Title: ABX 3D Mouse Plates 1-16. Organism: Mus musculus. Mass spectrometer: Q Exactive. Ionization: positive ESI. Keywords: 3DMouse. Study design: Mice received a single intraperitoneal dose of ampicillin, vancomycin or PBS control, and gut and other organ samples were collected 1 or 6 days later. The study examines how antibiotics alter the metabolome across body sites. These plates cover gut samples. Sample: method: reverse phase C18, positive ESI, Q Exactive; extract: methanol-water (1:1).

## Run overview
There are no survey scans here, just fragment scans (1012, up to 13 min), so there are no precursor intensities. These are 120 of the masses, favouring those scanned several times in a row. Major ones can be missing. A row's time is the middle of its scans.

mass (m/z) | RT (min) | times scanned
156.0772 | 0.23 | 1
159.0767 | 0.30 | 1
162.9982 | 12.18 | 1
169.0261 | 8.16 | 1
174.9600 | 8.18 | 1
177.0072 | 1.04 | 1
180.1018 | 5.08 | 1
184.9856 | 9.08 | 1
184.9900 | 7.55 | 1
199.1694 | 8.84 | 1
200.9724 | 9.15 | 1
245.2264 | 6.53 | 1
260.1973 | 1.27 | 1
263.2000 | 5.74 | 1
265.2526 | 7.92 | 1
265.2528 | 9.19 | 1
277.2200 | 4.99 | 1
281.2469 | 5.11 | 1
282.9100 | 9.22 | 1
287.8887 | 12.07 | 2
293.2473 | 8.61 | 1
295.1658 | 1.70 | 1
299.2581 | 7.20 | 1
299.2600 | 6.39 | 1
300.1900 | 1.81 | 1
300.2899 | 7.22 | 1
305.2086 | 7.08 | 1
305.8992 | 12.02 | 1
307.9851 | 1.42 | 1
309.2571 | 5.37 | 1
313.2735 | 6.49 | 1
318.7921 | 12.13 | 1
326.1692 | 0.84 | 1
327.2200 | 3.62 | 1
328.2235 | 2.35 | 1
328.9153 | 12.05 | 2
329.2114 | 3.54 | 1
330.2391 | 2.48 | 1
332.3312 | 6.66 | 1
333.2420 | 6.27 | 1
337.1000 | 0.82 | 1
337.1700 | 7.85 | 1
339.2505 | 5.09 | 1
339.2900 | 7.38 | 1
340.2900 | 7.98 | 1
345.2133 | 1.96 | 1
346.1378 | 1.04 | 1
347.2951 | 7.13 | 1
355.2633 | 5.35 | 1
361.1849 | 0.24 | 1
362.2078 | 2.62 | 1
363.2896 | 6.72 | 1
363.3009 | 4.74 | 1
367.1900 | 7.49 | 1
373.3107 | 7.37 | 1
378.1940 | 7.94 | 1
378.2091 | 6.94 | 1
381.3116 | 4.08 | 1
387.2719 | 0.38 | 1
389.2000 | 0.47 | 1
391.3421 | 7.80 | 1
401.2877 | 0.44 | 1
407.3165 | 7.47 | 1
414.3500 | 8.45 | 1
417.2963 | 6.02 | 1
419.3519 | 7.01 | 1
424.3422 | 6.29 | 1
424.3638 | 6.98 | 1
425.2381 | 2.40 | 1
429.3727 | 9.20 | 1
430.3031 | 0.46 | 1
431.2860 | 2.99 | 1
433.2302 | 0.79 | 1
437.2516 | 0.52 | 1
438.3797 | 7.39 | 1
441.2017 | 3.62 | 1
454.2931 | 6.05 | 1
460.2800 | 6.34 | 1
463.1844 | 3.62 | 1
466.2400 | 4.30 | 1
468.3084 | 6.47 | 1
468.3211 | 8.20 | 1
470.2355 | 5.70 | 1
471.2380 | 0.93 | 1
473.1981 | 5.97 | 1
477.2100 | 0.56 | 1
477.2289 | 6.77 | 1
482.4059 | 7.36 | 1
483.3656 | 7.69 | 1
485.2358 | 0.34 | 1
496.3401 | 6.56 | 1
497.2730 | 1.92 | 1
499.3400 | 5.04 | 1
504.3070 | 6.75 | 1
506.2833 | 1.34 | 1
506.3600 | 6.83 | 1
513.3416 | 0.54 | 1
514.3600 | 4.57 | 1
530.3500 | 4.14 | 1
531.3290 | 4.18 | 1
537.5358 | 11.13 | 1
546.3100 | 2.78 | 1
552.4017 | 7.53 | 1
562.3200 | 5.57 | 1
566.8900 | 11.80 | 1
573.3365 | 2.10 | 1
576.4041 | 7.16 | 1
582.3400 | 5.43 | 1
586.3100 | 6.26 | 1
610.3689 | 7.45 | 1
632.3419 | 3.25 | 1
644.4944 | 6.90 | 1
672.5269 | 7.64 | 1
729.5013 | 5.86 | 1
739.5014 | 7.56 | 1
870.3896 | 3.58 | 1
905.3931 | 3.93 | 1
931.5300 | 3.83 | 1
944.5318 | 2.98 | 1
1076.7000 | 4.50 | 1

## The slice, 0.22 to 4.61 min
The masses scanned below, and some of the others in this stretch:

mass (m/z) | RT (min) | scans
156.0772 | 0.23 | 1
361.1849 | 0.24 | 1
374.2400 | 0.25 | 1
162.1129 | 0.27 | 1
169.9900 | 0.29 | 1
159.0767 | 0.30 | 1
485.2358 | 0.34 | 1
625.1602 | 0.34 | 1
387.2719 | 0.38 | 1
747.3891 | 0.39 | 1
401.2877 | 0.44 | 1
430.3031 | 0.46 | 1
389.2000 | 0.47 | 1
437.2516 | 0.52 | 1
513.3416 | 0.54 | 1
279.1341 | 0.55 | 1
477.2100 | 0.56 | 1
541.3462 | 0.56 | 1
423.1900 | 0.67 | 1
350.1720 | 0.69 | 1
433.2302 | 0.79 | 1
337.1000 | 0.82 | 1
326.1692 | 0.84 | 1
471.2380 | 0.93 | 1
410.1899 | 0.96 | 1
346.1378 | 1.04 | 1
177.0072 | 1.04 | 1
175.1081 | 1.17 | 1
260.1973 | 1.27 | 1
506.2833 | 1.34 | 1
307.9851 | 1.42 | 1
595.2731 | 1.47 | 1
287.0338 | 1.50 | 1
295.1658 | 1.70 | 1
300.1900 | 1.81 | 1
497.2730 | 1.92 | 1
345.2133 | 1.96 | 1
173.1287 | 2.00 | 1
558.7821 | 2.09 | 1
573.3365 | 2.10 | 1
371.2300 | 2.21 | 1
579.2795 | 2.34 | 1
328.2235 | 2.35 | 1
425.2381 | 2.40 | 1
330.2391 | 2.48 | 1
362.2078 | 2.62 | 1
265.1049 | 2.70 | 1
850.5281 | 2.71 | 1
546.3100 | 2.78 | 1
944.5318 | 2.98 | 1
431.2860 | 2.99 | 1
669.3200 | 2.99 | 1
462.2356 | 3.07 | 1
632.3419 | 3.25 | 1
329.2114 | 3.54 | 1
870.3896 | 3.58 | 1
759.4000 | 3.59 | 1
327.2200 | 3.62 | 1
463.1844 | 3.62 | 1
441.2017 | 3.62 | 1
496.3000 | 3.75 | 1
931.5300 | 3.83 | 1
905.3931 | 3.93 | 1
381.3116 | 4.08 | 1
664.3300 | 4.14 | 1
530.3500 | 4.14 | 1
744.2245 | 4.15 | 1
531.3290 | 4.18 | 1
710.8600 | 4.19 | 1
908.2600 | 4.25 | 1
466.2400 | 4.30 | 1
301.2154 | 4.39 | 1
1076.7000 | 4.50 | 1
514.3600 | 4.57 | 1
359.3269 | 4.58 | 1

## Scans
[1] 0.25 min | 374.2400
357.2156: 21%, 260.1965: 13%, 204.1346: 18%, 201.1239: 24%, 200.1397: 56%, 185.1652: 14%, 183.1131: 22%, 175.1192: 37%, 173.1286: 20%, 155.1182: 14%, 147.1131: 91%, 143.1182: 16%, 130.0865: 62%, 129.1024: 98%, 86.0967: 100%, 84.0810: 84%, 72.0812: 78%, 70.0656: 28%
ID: Peaks explained: 147.1131 C6H15N2O2+, 129.1024 C6H13N2O+, 86.0967 C5H12N+, 84.0810 C5H10N+. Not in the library, but it fragments like glutaminylleucyllysine (CC(C)CC(NC(=O)C(N)CCC(N)=O)C(=O)NC(CCCCN)C(=O)O) offset by -14.0157 = -CH2. So [M+H]+ of C16H31N5O5. The formula is firmer than the structure.

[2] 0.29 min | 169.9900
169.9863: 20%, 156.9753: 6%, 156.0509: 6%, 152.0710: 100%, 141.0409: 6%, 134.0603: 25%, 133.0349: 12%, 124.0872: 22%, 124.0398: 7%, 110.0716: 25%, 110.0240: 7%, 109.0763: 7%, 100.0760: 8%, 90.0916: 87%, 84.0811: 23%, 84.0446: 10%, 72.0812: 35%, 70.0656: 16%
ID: Fragments with one fitting formula: 110.0240 C5H4NO2+.

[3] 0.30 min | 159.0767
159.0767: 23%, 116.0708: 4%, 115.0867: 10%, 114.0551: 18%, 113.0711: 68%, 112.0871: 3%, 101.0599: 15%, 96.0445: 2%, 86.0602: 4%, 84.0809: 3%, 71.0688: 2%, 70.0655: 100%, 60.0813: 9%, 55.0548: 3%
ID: Peaks explained: 115.0867 C5H11N2O+, 114.0551 C5H8NO2+, 113.0711 C5H9N2O+, 101.0599 C5H9O2+, 70.0655 C4H8N+, 60.0813 C3H10N+. The ion is C6H11N2O3+. Class: Carboxylic acids and derivatives.

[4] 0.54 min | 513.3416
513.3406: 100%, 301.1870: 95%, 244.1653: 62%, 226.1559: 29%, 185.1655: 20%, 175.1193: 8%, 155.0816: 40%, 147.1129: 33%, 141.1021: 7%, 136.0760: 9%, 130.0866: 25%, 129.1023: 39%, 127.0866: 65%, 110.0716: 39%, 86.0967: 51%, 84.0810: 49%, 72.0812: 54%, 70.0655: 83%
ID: Fragment formulas: 301.1870 C13H25N4O4+, 70.0655 C4H8N+. Ion C24H45N6O6+, likely [M+H]+ of C24H44N6O6; structure open. Class: Polypeptides.

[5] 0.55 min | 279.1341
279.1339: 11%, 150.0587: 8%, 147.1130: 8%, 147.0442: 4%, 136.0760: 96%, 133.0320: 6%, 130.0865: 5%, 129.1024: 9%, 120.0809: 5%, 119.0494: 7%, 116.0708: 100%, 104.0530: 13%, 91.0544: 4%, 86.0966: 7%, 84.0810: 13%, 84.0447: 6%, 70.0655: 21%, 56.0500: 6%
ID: Assigned ions: 136.0760 C8H10NO+, 116.0708 C5H10NO2+. Putatively tyrosyl-proline (C14H18N2O4, [M+H]+): NC(Cc1ccc(O)cc1)C(=O)N1CCCC1C(=O)O. Class: Carboxylic acids and derivatives.

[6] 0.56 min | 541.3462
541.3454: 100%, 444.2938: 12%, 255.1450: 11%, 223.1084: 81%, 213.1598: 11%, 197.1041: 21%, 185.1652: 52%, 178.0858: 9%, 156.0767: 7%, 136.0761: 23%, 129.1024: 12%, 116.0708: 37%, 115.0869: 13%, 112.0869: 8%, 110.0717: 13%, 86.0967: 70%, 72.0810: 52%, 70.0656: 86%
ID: Assigned product ions: 223.1084 C11H15N2O3+, 70.0656 C4H8N+. Ion C24H45N8O6+, likely [M+H]+ of C24H44N8O6; structure open.

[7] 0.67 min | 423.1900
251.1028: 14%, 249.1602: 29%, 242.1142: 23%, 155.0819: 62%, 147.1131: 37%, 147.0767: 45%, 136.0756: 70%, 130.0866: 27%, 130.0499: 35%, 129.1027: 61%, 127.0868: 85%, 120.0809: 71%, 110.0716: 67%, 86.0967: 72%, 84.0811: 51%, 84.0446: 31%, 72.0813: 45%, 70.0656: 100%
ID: Fragment formulas: 127.0868 C6H11N2O+, 120.0809 C8H10N+, 86.0967 C5H12N+, 70.0656 C4H8N+. Ion C19H27N4O7+, likely [M+H]+ of C19H26N4O7; structure open. Class: Polypeptides.
Candidates for C19H26N4O7 [M+H]+, with the chance of each:
- NCC(=O)N1CCCC1C(=O)NC(CO)C(=O)NC(Cc1ccc(O)cc1)C(=O)O (in silico), p=0.13
- NCC(=O)N1CCCC1C(=O)NC(Cc1ccc(O)cc1)C(=O)NC(CO)C(=O)O (in silico), p=0.03
- O=C(CNC(=O)C1CCCN1)NC(CO)C(=O)NC(Cc1ccc(O)cc1)C(=O)O (in silico), p=0.03
- other, p=0.81

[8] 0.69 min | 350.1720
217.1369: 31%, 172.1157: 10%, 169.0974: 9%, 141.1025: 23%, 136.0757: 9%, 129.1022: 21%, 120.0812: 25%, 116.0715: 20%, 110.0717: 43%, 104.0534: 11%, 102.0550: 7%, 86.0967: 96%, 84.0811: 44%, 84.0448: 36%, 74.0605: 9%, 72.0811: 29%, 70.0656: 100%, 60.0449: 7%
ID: Assigned product ions: 110.0717 C5H8N3+, 86.0967 C5H12N+, 84.0811 C5H10N+, 84.0448 C4H6NO+, 72.0811 C4H10N+, 70.0656 C4H8N+. Ion C17H24N3O5+, likely [M+H]+ of C17H23N3O5; structure open.
Candidates for C17H23N3O5 [M+H]+, with the chance of each:
- Ala-Pro-Tyr, CC(N)C(=O)N1CCCC1C(=O)NC(Cc1ccc(O)cc1)C(=O)O, p=0.10
- other, p=0.90

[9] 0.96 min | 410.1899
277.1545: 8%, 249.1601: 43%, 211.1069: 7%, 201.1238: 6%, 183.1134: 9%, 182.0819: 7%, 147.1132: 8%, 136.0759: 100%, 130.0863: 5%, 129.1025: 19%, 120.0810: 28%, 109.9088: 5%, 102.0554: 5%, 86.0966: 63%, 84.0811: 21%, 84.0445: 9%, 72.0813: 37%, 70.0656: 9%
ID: Ion formula probably C19H28N3O7+. A better scan would help confirm this.
Candidates for C19H27N3O7 [M+H]+, with the chance of each:
- Val-Glu-Tyr, CC(C)C(N)C(=O)NC(CCC(=O)O)C(=O)NC(Cc1ccc(O)cc1)C(=O)O, p=0.26
- Glu-Val-Tyr, CC(C)C(NC(=O)C(N)CCC(=O)O)C(=O)NC(Cc1ccc(O)cc1)C(=O)O, p=0.04
- other, p=0.70

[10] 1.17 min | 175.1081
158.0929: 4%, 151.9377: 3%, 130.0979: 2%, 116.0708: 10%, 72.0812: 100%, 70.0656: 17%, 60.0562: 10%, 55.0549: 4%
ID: Peaks explained: 72.0812 C4H10N+, 70.0656 C4H8N+. Ion C7H15N2O3+, likely [M+H]+ of C7H14N2O3; structure open. Class: Carboxylic acids and derivatives.
Candidates for C7H14N2O3 [M+H]+, with the chance of each:
- val-gly, CC(C)C(N)C(=O)NCC(=O)O, p=0.27
- Gly-Val, CC(C)C(NC(=O)CN)C(=O)O, p=0.14
- other, p=0.59

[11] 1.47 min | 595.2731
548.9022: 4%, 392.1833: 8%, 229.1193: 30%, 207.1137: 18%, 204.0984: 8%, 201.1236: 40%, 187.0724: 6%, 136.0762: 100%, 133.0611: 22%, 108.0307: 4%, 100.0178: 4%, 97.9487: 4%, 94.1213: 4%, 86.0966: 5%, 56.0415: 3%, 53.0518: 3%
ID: Fragments: 201.1236 C9H17N2O3+, 136.0762 C8H10NO+. Ion C26H39N6O10+, likely [M+H]+ of C26H38N6O10; structure open. Class: Polypeptides.
Candidates for C26H38N6O10 [M+H]+, with the chance of each:
- CC(C)CC(NC(=O)C(N)CC(=O)O)C(=O)NC(Cc1ccc(O)cc1)C(=O)NC(C)C(=O)NC(CC(N)=O)C(=O)O (in silico), p=0.12
- other, p=0.88

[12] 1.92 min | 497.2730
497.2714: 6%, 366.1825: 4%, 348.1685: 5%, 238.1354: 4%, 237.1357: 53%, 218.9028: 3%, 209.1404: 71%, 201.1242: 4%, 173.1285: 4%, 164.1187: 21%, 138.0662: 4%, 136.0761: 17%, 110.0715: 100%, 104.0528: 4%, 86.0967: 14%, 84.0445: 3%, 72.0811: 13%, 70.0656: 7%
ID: Assigned product ions: 237.1357 C11H17N4O2+, 209.1404 C10H17N4O+, 164.1187 C9H14N3+, 136.0761 C8H10NO+, 110.0715 C5H8N3+, 86.0967 C5H12N+. Ion C22H37N6O7+, likely [M+H]+ of C22H36N6O7; structure open. Class: Polypeptides.
Candidates for C22H36N6O7 [M+H]+, with the chance of each:
- CCC(C)C(NC(=O)C(CCC(=O)O)NC(=O)C(NC(=O)C(N)Cc1cnc[nH]1)C(C)C)C(=O)O (in silico), p=0.09
- CC(C)CC(NC(=O)C(CCC(=O)O)NC(=O)C(NC(=O)C(N)Cc1cnc[nH]1)C(C)C)C(=O)O (in silico), p=0.06
- other, p=0.85

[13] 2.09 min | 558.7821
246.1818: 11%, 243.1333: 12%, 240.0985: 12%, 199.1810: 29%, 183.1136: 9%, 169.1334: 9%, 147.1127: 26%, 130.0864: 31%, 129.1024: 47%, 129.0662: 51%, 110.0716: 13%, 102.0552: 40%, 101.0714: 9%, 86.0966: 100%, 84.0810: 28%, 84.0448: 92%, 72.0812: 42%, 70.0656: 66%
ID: Fragments with one fitting formula: 129.0662 C5H9N2O2+, 86.0966 C5H12N+, 84.0448 C4H6NO+, 72.0812 C4H10N+, 70.0656 C4H8N+.

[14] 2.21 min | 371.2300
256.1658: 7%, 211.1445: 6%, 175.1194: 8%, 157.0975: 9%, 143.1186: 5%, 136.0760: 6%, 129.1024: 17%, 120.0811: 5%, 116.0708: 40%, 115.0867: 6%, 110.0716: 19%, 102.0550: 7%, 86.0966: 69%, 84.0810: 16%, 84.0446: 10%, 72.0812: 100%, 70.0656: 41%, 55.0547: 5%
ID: Assigned product ions: 129.1024 C6H13N2O+, 116.0708 C5H10NO2+, 110.0716 C5H8N3+, 86.0966 C5H12N+, 72.0812 C4H10N+, 70.0656 C4H8N+. Ion C17H31N4O5+, likely [M+H]+ of C17H30N4O5; structure open. Class: Polypeptides.
Candidates for C17H30N4O5 [M+H]+, with the chance of each:
- CC(C)C(N)C(=O)NCC(=O)NC(C(=O)N1CCCC1C(=O)O)C(C)C (in silico), p=0.16
- CC(C)C(NC(=O)CN)C(=O)NC(C(=O)N1CCCC1C(=O)O)C(C)C (in silico), p=0.04
- other, p=0.80

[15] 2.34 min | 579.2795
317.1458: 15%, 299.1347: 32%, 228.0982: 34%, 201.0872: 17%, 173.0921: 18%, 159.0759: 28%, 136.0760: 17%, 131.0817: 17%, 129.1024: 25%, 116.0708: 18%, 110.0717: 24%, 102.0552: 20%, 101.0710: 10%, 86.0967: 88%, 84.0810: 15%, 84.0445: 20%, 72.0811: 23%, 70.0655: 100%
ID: Fragments with one fitting formula: 159.0759 C6H11N2O3+, 102.0552 C4H8NO2+, 86.0967 C5H12N+, 72.0811 C4H10N+, 70.0655 C4H8N+.

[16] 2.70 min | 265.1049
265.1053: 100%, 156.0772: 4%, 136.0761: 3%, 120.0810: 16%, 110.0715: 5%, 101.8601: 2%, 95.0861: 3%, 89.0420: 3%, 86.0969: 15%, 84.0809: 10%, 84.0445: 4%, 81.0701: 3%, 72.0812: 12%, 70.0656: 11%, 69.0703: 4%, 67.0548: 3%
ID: Fragments with one fitting formula: 120.0810 C8H10N+, 86.0969 C5H12N+, 84.0809 C5H10N+, 72.0812 C4H10N+, 70.0656 C4H8N+.

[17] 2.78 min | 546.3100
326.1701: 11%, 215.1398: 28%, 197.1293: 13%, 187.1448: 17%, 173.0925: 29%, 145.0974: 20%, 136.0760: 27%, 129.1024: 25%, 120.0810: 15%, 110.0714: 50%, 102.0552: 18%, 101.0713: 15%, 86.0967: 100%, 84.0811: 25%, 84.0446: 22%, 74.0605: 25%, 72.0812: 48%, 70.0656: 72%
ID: Ion C24H44N5O9+, likely [M+H]+ of C24H43N5O9; structure open.

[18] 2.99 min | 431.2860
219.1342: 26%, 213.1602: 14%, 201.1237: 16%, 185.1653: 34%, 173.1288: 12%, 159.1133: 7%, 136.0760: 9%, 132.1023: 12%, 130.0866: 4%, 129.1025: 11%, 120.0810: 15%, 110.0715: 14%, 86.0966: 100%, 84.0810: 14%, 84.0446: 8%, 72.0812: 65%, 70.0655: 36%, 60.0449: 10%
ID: Assigned product ions: 86.0966 C5H12N+, 72.0812 C4H10N+, 70.0655 C4H8N+. Ion C20H39N4O6+, likely [M+H]+ of C20H38N4O6; structure open. Class: Polypeptides.

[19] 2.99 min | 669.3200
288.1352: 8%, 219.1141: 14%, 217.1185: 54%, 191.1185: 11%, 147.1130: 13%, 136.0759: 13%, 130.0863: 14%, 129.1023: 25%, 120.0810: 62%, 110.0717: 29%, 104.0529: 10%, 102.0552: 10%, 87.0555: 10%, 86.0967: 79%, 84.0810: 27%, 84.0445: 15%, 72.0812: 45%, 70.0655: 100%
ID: Peaks explained: 120.0810 C8H10N+, 86.0967 C5H12N+, 70.0655 C4H8N+. The ion is C33H45N6O9+. Class: Carboxylic acids and derivatives.

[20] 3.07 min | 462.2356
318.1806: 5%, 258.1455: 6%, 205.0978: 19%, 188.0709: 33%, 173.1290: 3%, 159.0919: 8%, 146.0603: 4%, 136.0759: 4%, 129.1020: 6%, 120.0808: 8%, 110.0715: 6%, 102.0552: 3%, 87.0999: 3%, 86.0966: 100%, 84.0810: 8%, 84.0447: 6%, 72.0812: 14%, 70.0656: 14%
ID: Assigned product ions: 205.0978 C11H13N2O2+, 188.0709 C11H10NO2+, 86.0966 C5H12N+, 70.0656 C4H8N+. Ion C22H32N5O6+, likely [M+H]+ of C22H31N5O6; structure open. Class: Polypeptides.

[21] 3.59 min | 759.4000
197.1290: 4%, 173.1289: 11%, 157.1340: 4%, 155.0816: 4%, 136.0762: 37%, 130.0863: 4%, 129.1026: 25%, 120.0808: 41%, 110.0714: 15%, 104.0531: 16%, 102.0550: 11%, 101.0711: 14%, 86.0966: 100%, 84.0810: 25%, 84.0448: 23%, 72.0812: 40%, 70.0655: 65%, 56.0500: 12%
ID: Fragments with one fitting formula: 136.0762 C8H10NO+, 120.0808 C8H10N+, 86.0966 C5H12N+, 72.0812 C4H10N+, 70.0655 C4H8N+.

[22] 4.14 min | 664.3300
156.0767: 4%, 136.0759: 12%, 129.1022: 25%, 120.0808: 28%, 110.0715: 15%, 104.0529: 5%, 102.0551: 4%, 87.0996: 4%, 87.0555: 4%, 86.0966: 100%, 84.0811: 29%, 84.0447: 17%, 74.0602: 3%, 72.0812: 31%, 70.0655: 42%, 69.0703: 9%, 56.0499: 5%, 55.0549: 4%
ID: Fragments with one fitting formula: 120.0808 C8H10N+, 86.0966 C5H12N+, 84.0811 C5H10N+, 72.0812 C4H10N+, 70.0655 C4H8N+. Candidate ion formulas, none certain: C29H50N3O14+ 0.27.

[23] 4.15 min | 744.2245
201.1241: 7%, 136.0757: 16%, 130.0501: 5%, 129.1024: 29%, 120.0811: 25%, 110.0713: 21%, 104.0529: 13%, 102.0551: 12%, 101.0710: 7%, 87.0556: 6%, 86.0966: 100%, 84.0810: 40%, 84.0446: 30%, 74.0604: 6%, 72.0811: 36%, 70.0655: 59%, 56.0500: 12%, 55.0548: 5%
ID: Fragments with one fitting formula: 86.0966 C5H12N+, 84.0810 C5H10N+, 84.0446 C4H6NO+, 72.0811 C4H10N+, 70.0655 C4H8N+. Candidate ion formulas, none certain: C34H38N3O16+ 0.14.

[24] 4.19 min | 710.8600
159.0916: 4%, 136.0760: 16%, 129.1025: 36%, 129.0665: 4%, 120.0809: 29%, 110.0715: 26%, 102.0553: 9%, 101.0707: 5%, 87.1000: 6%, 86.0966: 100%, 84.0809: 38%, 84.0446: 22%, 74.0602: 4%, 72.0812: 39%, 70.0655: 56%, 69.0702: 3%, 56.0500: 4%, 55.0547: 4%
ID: Fragments with one fitting formula: 120.0809 C8H10N+, 86.0966 C5H12N+, 84.0809 C5H10N+, 72.0812 C4H10N+, 70.0655 C4H8N+.

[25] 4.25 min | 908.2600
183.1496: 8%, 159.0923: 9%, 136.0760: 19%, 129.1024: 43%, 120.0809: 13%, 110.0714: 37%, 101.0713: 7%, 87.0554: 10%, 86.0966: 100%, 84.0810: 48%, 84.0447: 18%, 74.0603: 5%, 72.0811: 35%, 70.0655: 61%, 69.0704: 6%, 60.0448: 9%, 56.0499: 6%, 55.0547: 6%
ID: Fragments with one fitting formula: 110.0714 C5H8N3+, 86.0966 C5H12N+, 84.0810 C5H10N+, 72.0811 C4H10N+, 70.0655 C4H8N+.

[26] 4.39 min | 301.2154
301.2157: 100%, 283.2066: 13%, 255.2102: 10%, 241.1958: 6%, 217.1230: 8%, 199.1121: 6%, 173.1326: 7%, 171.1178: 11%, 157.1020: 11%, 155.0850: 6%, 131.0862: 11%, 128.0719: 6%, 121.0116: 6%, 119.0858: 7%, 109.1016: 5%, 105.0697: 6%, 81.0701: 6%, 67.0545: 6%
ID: Fragments: 283.2066 C20H27O+, 171.1178 C13H15+, 157.1020 C12H13+. The ion is C20H29O2+.

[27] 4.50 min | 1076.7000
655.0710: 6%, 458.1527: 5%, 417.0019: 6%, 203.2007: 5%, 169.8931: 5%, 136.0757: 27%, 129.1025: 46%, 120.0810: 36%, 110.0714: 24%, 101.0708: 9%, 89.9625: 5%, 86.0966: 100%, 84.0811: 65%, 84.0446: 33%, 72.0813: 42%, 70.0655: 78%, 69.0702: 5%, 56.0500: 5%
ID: Fragments with one fitting formula: 129.1025 C6H13N2O+, 86.0966 C5H12N+, 84.0811 C5H10N+, 72.0813 C4H10N+, 70.0655 C4H8N+.

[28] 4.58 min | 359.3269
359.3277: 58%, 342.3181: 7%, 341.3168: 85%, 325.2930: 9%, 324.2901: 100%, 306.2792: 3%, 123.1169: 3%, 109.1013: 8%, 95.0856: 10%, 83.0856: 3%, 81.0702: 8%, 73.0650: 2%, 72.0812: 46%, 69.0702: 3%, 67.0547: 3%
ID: Assigned product ions: 341.3168 C20H41N2O2+, 324.2901 C20H38NO2+, 95.0856 C7H11+, 72.0812 C4H10N+. Ion C20H43N2O3+, likely [M+H]+ of C20H42N2O3; structure open.
Candidates for C20H42N2O3 [M+H]+, with the chance of each:
- NCCCCNC(=O)CCCCCCCCC(O)CCCCCCO (in silico), p=0.09
- NCCCCNC(=O)CCCCCCCC(O)CCCCCCCO (in silico), p=0.07
- other, p=0.84

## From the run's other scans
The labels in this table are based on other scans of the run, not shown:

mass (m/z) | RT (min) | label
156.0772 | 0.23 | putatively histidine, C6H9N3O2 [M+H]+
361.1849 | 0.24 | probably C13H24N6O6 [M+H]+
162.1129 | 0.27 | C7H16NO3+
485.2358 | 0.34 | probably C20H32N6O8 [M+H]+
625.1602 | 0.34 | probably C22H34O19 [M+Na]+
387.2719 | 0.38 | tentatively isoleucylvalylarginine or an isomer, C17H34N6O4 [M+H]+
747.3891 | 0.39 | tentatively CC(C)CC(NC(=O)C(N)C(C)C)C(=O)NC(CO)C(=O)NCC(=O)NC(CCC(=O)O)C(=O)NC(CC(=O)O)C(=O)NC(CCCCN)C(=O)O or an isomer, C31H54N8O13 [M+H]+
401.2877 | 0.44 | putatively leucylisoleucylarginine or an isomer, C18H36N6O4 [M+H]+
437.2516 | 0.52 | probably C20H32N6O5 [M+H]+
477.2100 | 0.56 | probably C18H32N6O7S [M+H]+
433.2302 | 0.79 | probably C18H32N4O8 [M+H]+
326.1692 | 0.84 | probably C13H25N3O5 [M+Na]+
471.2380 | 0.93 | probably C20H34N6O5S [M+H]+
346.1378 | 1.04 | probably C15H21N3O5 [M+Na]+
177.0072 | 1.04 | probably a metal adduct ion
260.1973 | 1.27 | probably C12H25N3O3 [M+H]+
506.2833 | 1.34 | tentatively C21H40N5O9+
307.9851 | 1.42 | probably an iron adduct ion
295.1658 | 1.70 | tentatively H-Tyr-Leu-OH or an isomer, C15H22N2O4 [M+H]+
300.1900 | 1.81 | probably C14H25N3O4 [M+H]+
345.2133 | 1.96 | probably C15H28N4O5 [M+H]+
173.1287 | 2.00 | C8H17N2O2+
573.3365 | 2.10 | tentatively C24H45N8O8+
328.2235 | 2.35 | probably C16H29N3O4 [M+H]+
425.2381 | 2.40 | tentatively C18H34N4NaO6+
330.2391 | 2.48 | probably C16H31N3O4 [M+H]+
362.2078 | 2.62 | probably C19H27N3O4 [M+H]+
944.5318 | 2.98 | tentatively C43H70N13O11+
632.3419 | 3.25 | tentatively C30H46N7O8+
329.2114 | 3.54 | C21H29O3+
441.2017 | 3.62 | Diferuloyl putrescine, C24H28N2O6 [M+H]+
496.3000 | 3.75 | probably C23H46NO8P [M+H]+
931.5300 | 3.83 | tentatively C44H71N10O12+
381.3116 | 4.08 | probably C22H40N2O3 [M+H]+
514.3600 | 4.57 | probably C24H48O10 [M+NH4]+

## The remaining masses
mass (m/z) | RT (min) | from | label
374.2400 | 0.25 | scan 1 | probably C16H31N5O5 [M+H]+
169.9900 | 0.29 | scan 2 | no label
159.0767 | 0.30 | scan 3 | C6H11N2O3+
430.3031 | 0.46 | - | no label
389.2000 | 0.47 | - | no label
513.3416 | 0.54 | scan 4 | probably C24H44N6O6 [M+H]+
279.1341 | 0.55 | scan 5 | putatively tyrosyl-proline, C14H18N2O4 [M+H]+
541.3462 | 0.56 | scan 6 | probably C24H44N8O6 [M+H]+
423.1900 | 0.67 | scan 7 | probably C19H26N4O7 [M+H]+
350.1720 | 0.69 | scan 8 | probably C17H23N3O5 [M+H]+
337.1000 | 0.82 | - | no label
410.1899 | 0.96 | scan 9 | tentatively C19H28N3O7+
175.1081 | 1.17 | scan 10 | probably C7H14N2O3 [M+H]+
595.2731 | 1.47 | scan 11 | probably C26H38N6O10 [M+H]+
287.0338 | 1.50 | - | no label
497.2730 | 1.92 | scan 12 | probably C22H36N6O7 [M+H]+
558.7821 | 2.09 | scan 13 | no label
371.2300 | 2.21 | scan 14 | probably C17H30N4O5 [M+H]+
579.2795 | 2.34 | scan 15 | no label
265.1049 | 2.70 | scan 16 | no label
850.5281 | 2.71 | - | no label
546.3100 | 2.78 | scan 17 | probably C24H43N5O9 [M+H]+
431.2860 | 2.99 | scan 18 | probably C20H38N4O6 [M+H]+
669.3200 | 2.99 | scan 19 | C33H45N6O9+
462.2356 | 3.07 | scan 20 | probably C22H31N5O6 [M+H]+
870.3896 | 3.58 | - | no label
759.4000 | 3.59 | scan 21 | no label
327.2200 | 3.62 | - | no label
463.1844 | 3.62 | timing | probably [M+Na]+ of the molecule that gives 441.2017 (Diferuloyl putrescine)
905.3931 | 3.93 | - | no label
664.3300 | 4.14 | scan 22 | no label
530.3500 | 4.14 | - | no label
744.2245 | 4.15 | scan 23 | no label
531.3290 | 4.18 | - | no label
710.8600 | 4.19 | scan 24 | no label
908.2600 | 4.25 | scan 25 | no label
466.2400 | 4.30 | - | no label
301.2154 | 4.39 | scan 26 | C20H29O2+
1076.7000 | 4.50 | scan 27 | no label
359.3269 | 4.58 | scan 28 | probably C20H42N2O3 [M+H]+

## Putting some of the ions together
- At 3.62 min, 2 masses probably come from one molecule, Diferuloyl putrescine (C24H28N2O6): 441.2017 [M+H]+ and 463.1844 [M+Na]+.